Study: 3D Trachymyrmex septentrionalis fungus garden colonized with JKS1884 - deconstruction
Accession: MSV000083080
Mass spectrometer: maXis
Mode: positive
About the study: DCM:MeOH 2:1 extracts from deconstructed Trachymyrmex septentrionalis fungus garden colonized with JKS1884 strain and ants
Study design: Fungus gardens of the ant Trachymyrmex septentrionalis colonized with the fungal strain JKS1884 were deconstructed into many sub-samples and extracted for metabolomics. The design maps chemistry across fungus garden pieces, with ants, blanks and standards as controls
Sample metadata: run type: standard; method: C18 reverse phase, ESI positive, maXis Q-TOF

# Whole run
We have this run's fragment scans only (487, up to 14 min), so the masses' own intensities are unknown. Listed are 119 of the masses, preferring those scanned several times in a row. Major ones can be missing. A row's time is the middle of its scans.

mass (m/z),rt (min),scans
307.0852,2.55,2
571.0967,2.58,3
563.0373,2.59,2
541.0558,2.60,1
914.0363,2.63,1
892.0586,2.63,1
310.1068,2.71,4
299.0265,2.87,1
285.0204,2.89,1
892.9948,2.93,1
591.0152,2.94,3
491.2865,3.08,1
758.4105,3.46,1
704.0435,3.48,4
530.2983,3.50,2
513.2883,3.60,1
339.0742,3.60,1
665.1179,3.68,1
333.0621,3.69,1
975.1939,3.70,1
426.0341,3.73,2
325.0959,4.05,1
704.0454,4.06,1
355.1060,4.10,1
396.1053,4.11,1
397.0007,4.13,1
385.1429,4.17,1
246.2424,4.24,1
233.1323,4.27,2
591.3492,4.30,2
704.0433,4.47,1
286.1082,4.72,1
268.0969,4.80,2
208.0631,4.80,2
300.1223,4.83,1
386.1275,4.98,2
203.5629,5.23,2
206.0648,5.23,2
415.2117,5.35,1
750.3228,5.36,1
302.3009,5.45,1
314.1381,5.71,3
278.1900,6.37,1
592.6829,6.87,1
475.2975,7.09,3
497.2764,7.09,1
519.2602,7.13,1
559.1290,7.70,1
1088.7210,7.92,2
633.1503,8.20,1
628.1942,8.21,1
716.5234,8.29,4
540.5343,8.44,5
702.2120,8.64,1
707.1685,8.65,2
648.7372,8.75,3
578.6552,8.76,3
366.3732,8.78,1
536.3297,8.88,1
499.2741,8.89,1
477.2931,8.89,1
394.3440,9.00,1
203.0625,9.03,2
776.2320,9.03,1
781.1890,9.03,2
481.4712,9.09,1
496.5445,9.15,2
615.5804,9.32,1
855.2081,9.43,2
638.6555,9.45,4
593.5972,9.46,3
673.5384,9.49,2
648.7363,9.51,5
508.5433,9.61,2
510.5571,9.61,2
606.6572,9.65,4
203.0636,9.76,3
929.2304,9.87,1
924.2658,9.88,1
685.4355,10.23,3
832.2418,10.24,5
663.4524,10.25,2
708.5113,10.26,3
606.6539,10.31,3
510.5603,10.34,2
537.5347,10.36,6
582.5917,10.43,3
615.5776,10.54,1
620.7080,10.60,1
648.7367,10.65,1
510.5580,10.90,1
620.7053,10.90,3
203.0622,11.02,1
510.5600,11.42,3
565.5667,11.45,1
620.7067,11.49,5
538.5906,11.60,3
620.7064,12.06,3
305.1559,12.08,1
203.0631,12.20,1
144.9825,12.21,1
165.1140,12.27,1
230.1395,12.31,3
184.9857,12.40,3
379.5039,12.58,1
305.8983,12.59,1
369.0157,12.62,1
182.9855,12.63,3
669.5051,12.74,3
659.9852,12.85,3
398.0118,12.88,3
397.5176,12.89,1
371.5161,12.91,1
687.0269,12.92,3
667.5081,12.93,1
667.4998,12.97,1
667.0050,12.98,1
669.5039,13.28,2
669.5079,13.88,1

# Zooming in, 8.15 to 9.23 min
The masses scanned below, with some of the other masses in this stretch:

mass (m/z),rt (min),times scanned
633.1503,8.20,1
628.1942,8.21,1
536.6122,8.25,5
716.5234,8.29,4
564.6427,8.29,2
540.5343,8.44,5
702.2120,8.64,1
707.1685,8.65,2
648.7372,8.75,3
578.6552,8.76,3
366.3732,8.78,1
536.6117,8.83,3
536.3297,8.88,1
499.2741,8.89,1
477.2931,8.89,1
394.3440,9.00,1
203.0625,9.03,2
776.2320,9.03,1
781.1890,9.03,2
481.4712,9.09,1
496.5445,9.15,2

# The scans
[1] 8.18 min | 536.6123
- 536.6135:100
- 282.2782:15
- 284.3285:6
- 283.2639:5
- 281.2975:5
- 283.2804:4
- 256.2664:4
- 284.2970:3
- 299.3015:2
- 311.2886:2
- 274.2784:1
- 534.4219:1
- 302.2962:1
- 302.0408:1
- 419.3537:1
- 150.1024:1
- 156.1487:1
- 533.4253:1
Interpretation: Ion formula C37H78N+; adduct and structure open. A better scan would help confirm this.

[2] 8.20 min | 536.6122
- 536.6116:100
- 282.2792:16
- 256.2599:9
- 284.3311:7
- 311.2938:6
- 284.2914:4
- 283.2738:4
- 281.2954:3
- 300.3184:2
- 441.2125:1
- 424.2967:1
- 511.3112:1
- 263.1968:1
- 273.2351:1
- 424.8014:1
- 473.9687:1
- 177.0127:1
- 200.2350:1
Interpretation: Ion formula C37H78N+; adduct and structure open. A better scan would help confirm this.

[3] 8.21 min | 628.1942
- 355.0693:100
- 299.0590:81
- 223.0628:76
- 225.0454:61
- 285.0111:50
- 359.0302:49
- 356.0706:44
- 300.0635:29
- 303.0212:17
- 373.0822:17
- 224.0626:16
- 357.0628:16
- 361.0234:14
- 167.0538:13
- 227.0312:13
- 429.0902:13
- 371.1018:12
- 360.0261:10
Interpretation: Reads as siloxane background ion. (p = 0.95)

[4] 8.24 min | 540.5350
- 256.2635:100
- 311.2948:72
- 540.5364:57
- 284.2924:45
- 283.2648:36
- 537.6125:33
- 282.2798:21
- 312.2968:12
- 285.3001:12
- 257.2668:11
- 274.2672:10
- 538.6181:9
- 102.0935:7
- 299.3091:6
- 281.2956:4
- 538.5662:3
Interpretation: Tentative composition C34H70NO3+. The call may need more than this one scan. (p = 0.55).
Peaks: 256.2635 C16H34NO+ | 282.2798 C18H36NO+ | 283.2648 C18H35O2+ | 311.2948 C20H39O2+ | 540.5364 precursor

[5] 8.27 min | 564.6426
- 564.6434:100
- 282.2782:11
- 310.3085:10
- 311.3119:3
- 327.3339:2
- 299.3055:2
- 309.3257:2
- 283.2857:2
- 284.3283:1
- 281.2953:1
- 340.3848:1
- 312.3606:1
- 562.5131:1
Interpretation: Tentative composition C39H82N+. A better scan would help confirm this.

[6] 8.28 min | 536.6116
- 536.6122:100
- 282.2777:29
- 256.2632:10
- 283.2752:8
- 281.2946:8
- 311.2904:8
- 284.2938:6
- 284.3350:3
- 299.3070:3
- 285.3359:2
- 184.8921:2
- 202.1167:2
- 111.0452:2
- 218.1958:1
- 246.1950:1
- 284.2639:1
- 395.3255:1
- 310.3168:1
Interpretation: Ion formula C37H78N+; adduct and structure open. A better scan would help confirm this.

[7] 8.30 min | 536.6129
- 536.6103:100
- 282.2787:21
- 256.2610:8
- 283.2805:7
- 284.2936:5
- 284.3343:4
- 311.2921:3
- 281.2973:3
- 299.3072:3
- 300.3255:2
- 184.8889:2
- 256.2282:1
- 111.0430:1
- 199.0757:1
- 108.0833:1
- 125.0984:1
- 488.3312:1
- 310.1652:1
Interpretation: Ion formula C37H78N+; adduct and structure open. A better scan would help confirm this.

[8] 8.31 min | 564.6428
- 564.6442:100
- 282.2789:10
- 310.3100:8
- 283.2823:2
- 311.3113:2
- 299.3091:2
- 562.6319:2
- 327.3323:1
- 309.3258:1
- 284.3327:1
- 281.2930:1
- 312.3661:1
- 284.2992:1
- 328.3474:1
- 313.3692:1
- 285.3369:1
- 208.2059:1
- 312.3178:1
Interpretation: Tentative composition C39H82N+. A better scan would help confirm this.

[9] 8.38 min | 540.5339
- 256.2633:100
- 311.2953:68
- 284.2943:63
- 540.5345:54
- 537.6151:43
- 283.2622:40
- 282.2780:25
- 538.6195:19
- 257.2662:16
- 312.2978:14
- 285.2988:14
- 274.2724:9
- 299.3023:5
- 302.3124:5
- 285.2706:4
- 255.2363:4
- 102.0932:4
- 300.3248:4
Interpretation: Tentative composition C34H70NO3+. The call may need more than this one scan. (p = 0.61).
Peaks: 256.2633 C16H34NO+ | 283.2622 C18H35O2+ | 284.2943 C18H38NO+ | 311.2953 C20H39O2+ | 540.5345 precursor

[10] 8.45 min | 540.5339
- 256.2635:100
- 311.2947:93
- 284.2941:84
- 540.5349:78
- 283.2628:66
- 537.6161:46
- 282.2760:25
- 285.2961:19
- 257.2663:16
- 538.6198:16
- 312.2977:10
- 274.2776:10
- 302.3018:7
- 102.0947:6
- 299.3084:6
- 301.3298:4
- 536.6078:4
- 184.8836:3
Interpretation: Tentative composition C34H70NO3+. The call may need more than this one scan. (p = 0.64).
Peaks: 256.2635 C16H34NO+ | 283.2628 C18H35O2+ | 284.2941 C18H38NO+ | 311.2947 C20H39O2+ | 540.5349 precursor

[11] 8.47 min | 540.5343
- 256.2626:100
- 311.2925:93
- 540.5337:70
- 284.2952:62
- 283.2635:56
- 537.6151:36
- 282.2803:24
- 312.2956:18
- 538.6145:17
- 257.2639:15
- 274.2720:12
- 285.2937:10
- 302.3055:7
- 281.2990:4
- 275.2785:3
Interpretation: Tentative composition C34H70NO3+. The call may need more than this one scan. (p = 0.66).
Peaks: 256.2626 C16H34NO+ | 282.2803 C18H36NO+ | 283.2635 C18H35O2+ | 284.2952 C18H38NO+ | 302.3055 C18H40NO2+ | 540.5337 precursor

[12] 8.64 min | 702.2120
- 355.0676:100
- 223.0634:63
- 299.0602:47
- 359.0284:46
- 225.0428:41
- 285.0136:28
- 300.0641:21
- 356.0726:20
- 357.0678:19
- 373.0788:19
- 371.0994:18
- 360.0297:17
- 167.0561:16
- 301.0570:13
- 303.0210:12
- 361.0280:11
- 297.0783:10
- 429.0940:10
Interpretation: Reads as siloxane background ion. (p = 0.95)

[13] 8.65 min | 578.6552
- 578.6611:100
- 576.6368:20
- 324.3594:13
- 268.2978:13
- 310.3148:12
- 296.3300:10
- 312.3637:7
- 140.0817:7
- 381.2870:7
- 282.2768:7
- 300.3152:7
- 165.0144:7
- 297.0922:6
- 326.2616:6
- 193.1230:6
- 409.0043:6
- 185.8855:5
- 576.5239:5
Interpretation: Tentative composition C40H84N+. A better scan would help confirm this.

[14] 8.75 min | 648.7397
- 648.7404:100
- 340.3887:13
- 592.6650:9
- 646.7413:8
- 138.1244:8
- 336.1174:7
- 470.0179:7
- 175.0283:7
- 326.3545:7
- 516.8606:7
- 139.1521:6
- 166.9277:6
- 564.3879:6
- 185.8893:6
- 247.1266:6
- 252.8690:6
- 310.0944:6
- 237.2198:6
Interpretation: Tentative composition C45H94N+. A better scan would help confirm this.

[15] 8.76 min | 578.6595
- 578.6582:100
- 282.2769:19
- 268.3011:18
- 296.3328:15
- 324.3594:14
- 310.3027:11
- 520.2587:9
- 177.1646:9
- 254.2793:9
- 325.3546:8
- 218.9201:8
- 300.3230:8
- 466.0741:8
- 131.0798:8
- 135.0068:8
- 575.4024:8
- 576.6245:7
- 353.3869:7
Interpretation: Tentative composition C40H84N+. A better scan would help confirm this.

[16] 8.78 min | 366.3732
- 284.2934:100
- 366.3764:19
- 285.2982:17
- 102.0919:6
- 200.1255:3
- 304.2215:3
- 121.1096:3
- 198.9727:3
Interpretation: Ion formula C24H48NO+; adduct and structure open. A better scan would help confirm this.

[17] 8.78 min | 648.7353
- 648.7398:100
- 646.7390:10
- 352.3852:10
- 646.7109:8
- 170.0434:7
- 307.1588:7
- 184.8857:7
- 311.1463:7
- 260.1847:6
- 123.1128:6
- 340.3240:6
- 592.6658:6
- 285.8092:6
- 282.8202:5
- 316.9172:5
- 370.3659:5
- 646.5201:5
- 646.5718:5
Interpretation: Tentative composition C45H94N+. A better scan would help confirm this.

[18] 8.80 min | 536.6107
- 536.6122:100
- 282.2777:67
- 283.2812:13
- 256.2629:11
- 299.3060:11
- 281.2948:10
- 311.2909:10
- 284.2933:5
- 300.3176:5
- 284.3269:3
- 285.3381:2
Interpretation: Tentative composition C37H78N+. Much of the strong signal is not assigned to this ion.

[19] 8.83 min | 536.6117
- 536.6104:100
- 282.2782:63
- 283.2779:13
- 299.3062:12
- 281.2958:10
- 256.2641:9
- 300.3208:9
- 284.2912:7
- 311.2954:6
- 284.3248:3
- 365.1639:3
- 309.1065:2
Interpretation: Tentative composition C37H78N+.

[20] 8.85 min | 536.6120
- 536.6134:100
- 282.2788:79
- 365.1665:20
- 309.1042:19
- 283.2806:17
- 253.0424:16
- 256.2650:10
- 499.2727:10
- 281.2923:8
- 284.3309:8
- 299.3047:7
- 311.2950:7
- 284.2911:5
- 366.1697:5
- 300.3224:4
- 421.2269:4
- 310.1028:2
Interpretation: Tentative composition C37H78N+. Much of the strong signal is not assigned to this ion.

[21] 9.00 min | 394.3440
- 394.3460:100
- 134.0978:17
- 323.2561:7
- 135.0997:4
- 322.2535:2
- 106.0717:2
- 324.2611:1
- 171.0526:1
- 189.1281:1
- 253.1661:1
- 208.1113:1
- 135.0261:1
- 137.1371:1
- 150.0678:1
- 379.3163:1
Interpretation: Ion formula C28H44N+; adduct and structure open. A better scan would help confirm this.

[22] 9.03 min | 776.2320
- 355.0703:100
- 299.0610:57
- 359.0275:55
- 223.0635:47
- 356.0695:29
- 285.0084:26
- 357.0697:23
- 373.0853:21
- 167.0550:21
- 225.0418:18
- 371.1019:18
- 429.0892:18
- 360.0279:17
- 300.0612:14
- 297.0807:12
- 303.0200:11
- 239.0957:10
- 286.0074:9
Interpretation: Reads as siloxane background ion. (p = 0.95)

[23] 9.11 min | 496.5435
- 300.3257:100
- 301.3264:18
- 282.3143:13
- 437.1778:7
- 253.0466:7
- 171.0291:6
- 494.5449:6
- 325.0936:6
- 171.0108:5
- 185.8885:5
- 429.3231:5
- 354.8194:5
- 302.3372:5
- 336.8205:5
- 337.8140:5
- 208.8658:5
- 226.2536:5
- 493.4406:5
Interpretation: Tentative composition C33H70NO+. (p = 0.63).
Peaks: 226.2536 C15H32N+ | 300.3257 C19H42NO+

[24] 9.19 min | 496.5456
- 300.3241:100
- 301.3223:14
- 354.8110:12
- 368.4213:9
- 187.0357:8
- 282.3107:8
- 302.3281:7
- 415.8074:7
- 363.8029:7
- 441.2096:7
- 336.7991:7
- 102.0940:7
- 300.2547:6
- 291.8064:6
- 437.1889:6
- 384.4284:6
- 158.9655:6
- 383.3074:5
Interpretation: Ion formula C33H70NO+; adduct and structure open. A better scan would help confirm this.

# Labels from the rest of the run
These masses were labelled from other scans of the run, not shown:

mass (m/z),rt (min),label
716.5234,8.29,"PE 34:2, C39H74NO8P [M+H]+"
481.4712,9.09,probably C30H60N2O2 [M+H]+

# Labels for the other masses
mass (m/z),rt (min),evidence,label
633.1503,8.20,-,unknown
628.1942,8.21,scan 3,probably a siloxane background ion
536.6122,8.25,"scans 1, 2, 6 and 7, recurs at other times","probably C37H78N+ (perhaps background, or a peak's tail)"
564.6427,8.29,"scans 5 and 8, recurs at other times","tentatively C39H82N+ (perhaps background, or a peak's tail)"
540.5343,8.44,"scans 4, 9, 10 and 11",tentatively C34H70NO3+
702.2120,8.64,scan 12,probably a siloxane background ion
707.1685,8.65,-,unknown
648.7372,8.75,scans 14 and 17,tentatively C45H94N+
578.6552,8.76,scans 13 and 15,tentatively C40H84N+
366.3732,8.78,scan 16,probably C24H48NO+
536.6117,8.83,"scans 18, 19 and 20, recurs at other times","tentatively C37H78N+ (the spectrum may be mixed) (perhaps background, or a peak's tail)"
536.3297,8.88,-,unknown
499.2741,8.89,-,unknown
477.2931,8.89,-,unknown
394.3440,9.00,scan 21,probably C28H44N+
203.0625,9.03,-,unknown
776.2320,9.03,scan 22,probably a siloxane background ion
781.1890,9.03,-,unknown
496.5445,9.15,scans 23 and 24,tentatively C33H70NO+